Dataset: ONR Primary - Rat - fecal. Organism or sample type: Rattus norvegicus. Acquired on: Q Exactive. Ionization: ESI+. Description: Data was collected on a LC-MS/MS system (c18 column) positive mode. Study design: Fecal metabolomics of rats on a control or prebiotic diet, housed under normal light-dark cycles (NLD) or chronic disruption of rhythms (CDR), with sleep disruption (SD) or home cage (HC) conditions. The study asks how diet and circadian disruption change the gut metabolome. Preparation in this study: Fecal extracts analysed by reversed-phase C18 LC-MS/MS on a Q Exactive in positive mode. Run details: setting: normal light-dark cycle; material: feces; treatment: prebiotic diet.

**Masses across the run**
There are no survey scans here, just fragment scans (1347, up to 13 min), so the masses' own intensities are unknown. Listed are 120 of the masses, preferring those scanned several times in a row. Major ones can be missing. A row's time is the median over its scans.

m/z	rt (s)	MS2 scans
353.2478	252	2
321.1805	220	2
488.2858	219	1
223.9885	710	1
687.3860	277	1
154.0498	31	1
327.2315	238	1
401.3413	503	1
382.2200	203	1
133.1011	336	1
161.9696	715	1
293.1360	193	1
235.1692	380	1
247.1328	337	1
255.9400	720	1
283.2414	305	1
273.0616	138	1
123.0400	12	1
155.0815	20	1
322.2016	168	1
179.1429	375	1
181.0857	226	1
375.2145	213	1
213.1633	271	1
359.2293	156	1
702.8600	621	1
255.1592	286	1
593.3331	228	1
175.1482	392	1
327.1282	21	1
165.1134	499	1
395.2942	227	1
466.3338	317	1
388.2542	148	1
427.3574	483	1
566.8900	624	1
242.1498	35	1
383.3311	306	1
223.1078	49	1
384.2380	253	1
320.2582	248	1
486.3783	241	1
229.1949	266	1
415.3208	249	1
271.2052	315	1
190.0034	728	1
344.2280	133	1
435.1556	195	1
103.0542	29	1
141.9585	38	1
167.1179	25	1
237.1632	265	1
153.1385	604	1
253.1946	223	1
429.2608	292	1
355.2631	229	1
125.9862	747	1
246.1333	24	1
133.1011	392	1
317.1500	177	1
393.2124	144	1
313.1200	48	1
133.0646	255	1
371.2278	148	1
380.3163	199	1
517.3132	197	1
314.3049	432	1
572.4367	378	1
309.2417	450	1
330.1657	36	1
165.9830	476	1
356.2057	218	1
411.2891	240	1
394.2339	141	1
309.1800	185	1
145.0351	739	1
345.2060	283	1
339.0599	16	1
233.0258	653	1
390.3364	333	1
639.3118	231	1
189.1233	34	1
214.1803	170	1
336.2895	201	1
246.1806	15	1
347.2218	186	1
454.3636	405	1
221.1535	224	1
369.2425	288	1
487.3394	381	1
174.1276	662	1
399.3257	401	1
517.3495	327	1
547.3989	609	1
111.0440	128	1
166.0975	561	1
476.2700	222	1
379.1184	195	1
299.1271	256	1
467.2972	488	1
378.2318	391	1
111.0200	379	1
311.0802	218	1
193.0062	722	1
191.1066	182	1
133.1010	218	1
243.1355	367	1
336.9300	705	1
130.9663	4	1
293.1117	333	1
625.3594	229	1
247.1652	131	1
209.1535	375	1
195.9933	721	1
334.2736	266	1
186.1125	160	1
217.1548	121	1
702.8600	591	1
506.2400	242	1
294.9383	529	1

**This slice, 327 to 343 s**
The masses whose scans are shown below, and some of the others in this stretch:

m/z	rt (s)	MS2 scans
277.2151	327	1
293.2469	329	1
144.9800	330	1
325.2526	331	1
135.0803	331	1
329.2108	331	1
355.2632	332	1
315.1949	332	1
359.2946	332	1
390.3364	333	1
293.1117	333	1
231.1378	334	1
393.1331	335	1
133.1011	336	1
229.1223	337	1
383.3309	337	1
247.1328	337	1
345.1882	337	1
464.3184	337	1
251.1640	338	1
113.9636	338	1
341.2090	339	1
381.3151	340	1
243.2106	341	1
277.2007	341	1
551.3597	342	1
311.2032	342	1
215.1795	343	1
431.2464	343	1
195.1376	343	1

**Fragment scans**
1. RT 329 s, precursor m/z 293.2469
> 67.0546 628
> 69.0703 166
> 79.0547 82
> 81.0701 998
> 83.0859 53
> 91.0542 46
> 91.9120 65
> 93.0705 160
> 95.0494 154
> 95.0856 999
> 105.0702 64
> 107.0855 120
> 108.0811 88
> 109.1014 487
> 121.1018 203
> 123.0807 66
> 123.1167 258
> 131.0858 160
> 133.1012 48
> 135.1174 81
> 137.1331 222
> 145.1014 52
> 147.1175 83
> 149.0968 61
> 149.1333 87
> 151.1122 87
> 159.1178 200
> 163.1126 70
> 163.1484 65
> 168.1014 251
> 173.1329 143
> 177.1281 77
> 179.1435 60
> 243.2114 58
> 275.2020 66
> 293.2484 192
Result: A weak lead: FA 18:3 methyl ester, C19H32O2, [M+H]+.
Peaks: m/z 293.2484 precursor; m/z 243.2114 C18H27+; m/z 179.1435 C12H19O+; m/z 177.1281 C12H17O+; m/z 163.1484 C12H19+; m/z 163.1126 C11H15O+; m/z 159.1178 C12H15+; m/z 151.1122 C10H15O+; m/z 149.1333 C11H17+; m/z 149.0968 C10H13O+; m/z 147.1175 C11H15+; m/z 145.1014 C11H13+; m/z 137.1331 C10H17+; m/z 135.1174 C10H15+; m/z 133.1012 C10H13+; m/z 131.0858 C10H11+; m/z 123.1167 C9H15+; m/z 123.0807 C8H11O+; m/z 121.1018 C9H13+; m/z 109.1014 C8H13+; m/z 107.0855 C8H11+; m/z 105.0702 C8H9+; m/z 95.0856 C7H11+; m/z 95.0494 C6H7O+; m/z 93.0705 C7H9+; m/z 91.0542 C7H7+; m/z 83.0859 C6H11+; m/z 81.0701 C6H9+; m/z 79.0547 C6H7+; m/z 69.0703 C5H9+; m/z 67.0546 C5H7+

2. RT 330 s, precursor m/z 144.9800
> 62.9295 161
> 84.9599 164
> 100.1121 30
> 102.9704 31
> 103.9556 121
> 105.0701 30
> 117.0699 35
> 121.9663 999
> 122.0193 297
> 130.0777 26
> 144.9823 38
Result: Likely inorganic or metal-containing ion.

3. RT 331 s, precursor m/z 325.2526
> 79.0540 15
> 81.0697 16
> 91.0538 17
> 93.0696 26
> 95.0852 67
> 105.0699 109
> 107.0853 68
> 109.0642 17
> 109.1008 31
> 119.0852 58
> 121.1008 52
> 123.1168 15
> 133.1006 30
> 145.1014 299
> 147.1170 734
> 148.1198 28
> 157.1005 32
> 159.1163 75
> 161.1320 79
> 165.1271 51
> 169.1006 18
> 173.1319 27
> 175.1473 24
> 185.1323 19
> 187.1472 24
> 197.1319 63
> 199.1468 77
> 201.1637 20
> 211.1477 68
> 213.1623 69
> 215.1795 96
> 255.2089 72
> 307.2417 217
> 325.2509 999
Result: Losses from the precursor: H2O to 307.2417. Tentative formulas, best first: C23H33O+ 0.97. If C23H33O+: fragments: 307.2417 C23H31+, 215.1795 C16H23+, 211.1477 C16H19+, 197.1319 C15H17+, 165.1271 C11H17O+, 161.1320 C12H17+, 159.1163 C12H15+, 157.1005 C12H13+, 147.1170 C11H15+, 145.1014 C11H13+, 133.1006 C10H13+, 121.1008 C9H13+, 119.0852 C9H11+, 109.1008 C8H13+, 107.0853 C8H11+, 105.0699 C8H9+, 95.0852 C7H11+.

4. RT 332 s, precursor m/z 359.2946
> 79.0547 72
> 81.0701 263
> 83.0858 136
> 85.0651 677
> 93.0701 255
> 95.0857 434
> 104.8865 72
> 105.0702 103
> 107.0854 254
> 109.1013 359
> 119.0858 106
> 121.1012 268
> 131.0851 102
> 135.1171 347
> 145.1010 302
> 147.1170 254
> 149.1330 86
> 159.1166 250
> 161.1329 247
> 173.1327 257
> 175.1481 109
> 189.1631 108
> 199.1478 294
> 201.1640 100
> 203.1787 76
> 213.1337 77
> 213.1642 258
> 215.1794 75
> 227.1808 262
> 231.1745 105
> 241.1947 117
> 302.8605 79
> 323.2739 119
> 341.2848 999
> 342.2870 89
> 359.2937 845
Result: Ion formula C24H39O2+; adduct and structure open.
Peaks: m/z 359.2937 precursor; m/z 341.2848 C24H37O+ loss of H2O; m/z 323.2739 C24H35+ loss of 2 H2O; m/z 241.1947 C18H25+; m/z 231.1745 C16H23O+; m/z 215.1794 C16H23+; m/z 213.1642 C16H21+; m/z 203.1787 C15H23+; m/z 201.1640 C15H21+; m/z 199.1478 C15H19+; m/z 189.1631 C14H21+; m/z 175.1481 C13H19+; m/z 173.1327 C13H17+; m/z 161.1329 C12H17+; m/z 159.1166 C12H15+; m/z 149.1330 C11H17+; m/z 147.1170 C11H15+; m/z 145.1010 C11H13+; m/z 135.1171 C10H15+; m/z 131.0851 C10H11+; m/z 121.1012 C9H13+; m/z 119.0858 C9H11+; m/z 109.1013 C8H13+; m/z 107.0854 C8H11+; m/z 105.0702 C8H9+; m/z 95.0857 C7H11+; m/z 93.0701 C7H9+; m/z 85.0651 C5H9O+; m/z 83.0858 C6H11+; m/z 81.0701 C6H9+; m/z 79.0547 C6H7+

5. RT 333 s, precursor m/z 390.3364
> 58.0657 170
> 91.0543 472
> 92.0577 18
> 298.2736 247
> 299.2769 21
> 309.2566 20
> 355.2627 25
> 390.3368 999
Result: C25H44NO2+; most likely C25H44NO2 as [M]+. No structure assigned. Likely class: Benzene and substituted derivatives.
Ranked candidates for C25H44NO2 [M]+: C[N+](C)(CCCCCCCCCCCCCCCC(=O)O)Cc1ccccc1 (in silico): 20%; COC(=O)CCCCCCCCCCCCCC[N+](C)(C)Cc1ccccc1 (in silico): 3%; not listed: 77%
Peaks: m/z 390.3368 precursor; m/z 298.2736 C18H36NO2+ loss of C7H8; m/z 91.0543 C7H7+; m/z 58.0657 C3H8N+

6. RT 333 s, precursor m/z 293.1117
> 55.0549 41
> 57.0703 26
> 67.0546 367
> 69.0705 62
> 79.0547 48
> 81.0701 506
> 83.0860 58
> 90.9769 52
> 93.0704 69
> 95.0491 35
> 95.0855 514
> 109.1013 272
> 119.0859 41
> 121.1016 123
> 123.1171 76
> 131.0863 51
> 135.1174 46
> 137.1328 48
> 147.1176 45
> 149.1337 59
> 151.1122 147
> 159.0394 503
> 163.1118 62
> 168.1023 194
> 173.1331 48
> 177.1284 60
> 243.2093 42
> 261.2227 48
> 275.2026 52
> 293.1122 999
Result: Small ions: 168.1023 C9H14NO2+, 163.1118 C11H15O+, 151.1122 C10H15O+, 123.1171 C9H15+, 121.1016 C9H13+, 119.0859 C9H11+, 109.1013 C8H13+, 95.0855 C7H11+, 95.0491 C6H7O+, 93.0704 C7H9+, 83.0860 C6H11+, 81.0701 C6H9+, 79.0547 C6H7+, 69.0705 C5H9+, 67.0546 C5H7+, 57.0703 C4H9+, 55.0549 C4H7+.

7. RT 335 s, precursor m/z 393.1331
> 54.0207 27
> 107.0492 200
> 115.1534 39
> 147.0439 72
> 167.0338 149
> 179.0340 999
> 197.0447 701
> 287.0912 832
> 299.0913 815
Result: C23H21O6+; most likely C23H20O6 as [M+H]+. No structure assigned. Likely class: Diarylheptanoids.
Ranked candidates for C23H20O6 [M+H]+: COc1cc(O)c(Cc2ccccc2O)c(O)c1C(=O)C=Cc1ccc(O)cc1: 17%; methylphelligrin A, COc1cc2c(c(O)c1Cc1ccccc1O)C(=O)CC(c1ccc(O)cc1)O2: 14%; Methylphelligrin B, COc1cc(O)c2c(c1Cc1ccccc1O)OC(c1ccc(O)cc1)CC2=O: 11%; COc1cc(O)c(Cc2ccccc2O)c2c1C(=O)CC(c1ccc(O)cc1)O2 (in silico): 10%; not listed: 48%
Peaks: m/z 299.0913 C17H15O5+ loss of C6H6O; m/z 287.0912 C16H15O5+; m/z 197.0447 C9H9O5+; m/z 179.0340 C9H7O4+; m/z 167.0338 C8H7O4+; m/z 147.0439 C9H7O2+; m/z 107.0492 C7H7O+

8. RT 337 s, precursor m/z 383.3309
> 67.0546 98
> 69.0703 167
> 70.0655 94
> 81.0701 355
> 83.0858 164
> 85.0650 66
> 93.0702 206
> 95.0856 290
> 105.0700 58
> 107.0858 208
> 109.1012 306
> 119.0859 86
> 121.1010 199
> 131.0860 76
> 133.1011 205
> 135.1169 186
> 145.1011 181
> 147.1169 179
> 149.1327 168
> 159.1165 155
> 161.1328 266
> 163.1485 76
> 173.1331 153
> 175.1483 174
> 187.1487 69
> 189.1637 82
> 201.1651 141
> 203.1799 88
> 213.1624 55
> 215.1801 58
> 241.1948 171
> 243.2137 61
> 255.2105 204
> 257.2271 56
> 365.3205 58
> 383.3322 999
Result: [M+H-H2O]+ of 24-oxocholesterol (LMST01010133) (C27H44O2); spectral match. CC(C)C(=O)CCC(C)C1CCC2C3CC=C4CC(O)CCC4(C)C3CCC12C.
Peaks: m/z 383.3322 precursor; m/z 365.3205 C27H41+ loss of H2O; m/z 255.2105 C19H27+; m/z 215.1801 C16H23+; m/z 203.1799 C15H23+; m/z 189.1637 C14H21+; m/z 187.1487 C14H19+; m/z 175.1483 C13H19+; m/z 173.1331 C13H17+; m/z 163.1485 C12H19+; m/z 161.1328 C12H17+; m/z 159.1165 C12H15+; m/z 149.1327 C11H17+; m/z 147.1169 C11H15+; m/z 145.1011 C11H13+; m/z 135.1169 C10H15+; m/z 133.1011 C10H13+; m/z 131.0860 C10H11+; m/z 121.1010 C9H13+; m/z 119.0859 C9H11+; m/z 109.1012 C8H13+; m/z 107.0858 C8H11+; m/z 105.0700 C8H9+; m/z 95.0856 C7H11+; m/z 93.0702 C7H9+; m/z 83.0858 C6H11+; m/z 81.0701 C6H9+; m/z 69.0703 C5H9+; m/z 67.0546 C5H7+

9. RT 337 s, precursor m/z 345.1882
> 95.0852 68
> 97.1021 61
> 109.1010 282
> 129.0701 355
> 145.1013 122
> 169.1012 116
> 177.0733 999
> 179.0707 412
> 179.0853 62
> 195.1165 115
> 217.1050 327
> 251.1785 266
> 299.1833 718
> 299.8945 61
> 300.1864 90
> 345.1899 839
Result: C21H29O2S+; most likely C21H28O2S as [M+H]+. No structure assigned.
Peaks: m/z 345.1899 precursor; m/z 299.1833 C20H27S+ loss of CH2O2; m/z 217.1050 C14H17S+; m/z 195.1165 C15H15+; m/z 179.0853 C14H11+; m/z 177.0733 C11H13S+; m/z 169.1012 C13H13+; m/z 145.1013 C11H13+; m/z 129.0701 C10H9+; m/z 109.1010 C8H13+; m/z 97.1021 C7H13+; m/z 95.0852 C7H11+

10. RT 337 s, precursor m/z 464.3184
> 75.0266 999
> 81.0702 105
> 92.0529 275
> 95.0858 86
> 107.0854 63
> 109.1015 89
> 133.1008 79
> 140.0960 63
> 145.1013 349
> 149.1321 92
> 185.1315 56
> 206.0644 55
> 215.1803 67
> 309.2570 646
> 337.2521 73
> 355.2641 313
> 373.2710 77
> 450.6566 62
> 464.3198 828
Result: C27H46NO3S+; most likely C27H45NO3S as [M+H]+. No structure assigned. Likely class: Steroids and steroid derivatives.
Ranked candidates for C27H45NO3S [M+H]+: CSCCNC(=O)CCC(C)C1CCC2C3CCC4CC(O)CCC4(C)C3CC(=O)C12C (in silico): 12%; not listed: 88%
Peaks: m/z 464.3198 precursor; m/z 355.2641 C24H35O2+; m/z 337.2521 C24H33O+; m/z 309.2570 C23H33+; m/z 215.1803 C16H23+; m/z 206.0644 C11H12NOS+; m/z 149.1321 C11H17+; m/z 145.1013 C11H13+; m/z 133.1008 C10H13+; m/z 109.1015 C8H13+; m/z 107.0854 C8H11+; m/z 95.0858 C7H11+; m/z 92.0529 C3H10NS+; m/z 81.0702 C6H9+; m/z 75.0266 C3H7S+

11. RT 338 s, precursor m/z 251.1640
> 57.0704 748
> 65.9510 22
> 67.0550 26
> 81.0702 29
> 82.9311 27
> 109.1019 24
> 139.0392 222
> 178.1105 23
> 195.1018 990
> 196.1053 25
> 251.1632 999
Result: [M+H]+ of C15H22O3, probably 3,5-Di-Tert-Butyl-4-Hydroxybenzoic Acid, CC(C)(C)c1cc(C(=O)O)cc(C(C)(C)C)c1O. Likely class: Benzene and substituted derivatives.
Ranked candidates for C15H22O3 [M+H]+: 3,5-Di-Tert-Butyl-4-Hydroxybenzoic Acid, CC(C)(C)c1cc(C(=O)O)cc(C(C)(C)C)c1O: 71%; not listed: 29%
Peaks: m/z 251.1632 precursor; m/z 195.1018 C11H15O3+ loss of C4H8; m/z 139.0392 C7H7O3+; m/z 57.0704 C4H9+

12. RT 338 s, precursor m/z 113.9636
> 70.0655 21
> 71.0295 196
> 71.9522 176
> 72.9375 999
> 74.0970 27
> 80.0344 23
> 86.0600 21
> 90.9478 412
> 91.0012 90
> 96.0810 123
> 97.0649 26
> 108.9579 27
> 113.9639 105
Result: Likely iron adduct ion: FeC2H4NO+.

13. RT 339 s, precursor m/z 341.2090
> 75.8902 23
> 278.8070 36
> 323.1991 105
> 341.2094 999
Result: Ion formula C20H30NaO3+; adduct and structure open. Likely class: Prenol lipids.
Ranked candidates for C20H30O3 [M+Na]+: (Ent-7alpha)-7-Hydroxy-8(14),15-pimaradien-19-oic acid, C=CC1(C)C=C2C(O)CC3C(C)(C(=O)O)CCCC3(C)C2CC1: 12%; abieta-8,11,13-triene-7,15,18-triol, CC(C)(O)c1ccc2c(c1)C(O)CC1C(C)(CO)CCCC21C: 3%; not listed: 85%
Peaks: m/z 341.2094 precursor; m/z 323.1991 C20H28NaO2+ loss of H2O

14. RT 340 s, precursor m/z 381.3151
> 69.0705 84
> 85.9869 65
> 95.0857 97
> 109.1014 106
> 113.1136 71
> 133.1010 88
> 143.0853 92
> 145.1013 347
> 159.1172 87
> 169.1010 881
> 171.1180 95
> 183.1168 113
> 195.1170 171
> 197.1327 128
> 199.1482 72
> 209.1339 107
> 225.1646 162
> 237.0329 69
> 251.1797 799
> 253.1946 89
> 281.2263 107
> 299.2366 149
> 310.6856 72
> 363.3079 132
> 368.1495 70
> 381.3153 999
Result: Ion formula C27H41O+; adduct and structure open.
Peaks: m/z 381.3153 precursor; m/z 299.2366 C21H31O+ loss of C6H10; m/z 281.2263 C21H29+; m/z 253.1946 C19H25+; m/z 251.1797 C19H23+; m/z 225.1646 C17H21+; m/z 199.1482 C15H19+; m/z 197.1327 C15H17+; m/z 195.1170 C15H15+; m/z 183.1168 C14H15+; m/z 169.1010 C13H13+; m/z 159.1172 C12H15+; m/z 145.1013 C11H13+; m/z 143.0853 C11H11+; m/z 133.1010 C10H13+; m/z 109.1014 C8H13+; m/z 95.0857 C7H11+; m/z 69.0705 C5H9+

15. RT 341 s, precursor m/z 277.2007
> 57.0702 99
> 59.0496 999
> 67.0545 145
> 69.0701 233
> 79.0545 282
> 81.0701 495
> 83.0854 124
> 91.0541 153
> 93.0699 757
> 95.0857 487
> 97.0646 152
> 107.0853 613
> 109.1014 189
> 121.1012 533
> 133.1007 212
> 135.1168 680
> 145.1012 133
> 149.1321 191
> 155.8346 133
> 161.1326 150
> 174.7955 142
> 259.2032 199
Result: C14H29O5+; most likely C14H28O5 as [M+H]+. No structure assigned.
Peaks: m/z 161.1326 C12H17+; m/z 149.1321 C11H17+; m/z 145.1012 C11H13+; m/z 135.1168 C10H15+; m/z 133.1007 C10H13+; m/z 121.1012 C9H13+; m/z 109.1014 C8H13+; m/z 107.0853 C8H11+; m/z 97.0646 C6H9O+; m/z 95.0857 C7H11+; m/z 93.0699 C7H9+; m/z 91.0541 C7H7+; m/z 83.0854 C6H11+; m/z 81.0701 C6H9+; m/z 79.0545 C6H7+; m/z 69.0701 C5H9+; m/z 67.0545 C5H7+; m/z 59.0496 C3H7O+; m/z 57.0702 C4H9+

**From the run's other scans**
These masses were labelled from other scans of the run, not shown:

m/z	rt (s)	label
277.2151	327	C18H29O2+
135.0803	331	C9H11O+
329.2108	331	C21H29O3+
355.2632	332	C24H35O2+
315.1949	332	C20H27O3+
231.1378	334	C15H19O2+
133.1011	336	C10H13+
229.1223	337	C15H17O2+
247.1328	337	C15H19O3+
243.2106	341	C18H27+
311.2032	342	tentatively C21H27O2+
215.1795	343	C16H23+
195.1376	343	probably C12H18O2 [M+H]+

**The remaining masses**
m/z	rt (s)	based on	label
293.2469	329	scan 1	tentatively FA 18:3 methyl ester, C19H32O2 [M+H]+
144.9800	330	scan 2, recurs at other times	probably an inorganic or metal-containing ion (perhaps background, or a peak's tail)
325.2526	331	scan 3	unlabelled
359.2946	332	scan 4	C24H39O2+
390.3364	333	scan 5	probably C25H44NO2 [M]+
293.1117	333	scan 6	unlabelled
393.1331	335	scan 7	probably C23H20O6 [M+H]+
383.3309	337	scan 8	putatively 24-oxocholesterol (LMST01010133), C27H44O2 [M+H-H2O]+
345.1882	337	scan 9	probably C21H28O2S [M+H]+
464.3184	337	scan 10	probably C27H45NO3S [M+H]+
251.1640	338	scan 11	likely 3,5-Di-Tert-Butyl-4-Hydroxybenzoic Acid, C15H22O3 [M+H]+, usually a lab contaminant
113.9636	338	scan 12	probably an iron adduct ion
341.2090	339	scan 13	C20H30NaO3+
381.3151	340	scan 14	C27H41O+
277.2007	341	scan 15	probably C14H28O5 [M+H]+
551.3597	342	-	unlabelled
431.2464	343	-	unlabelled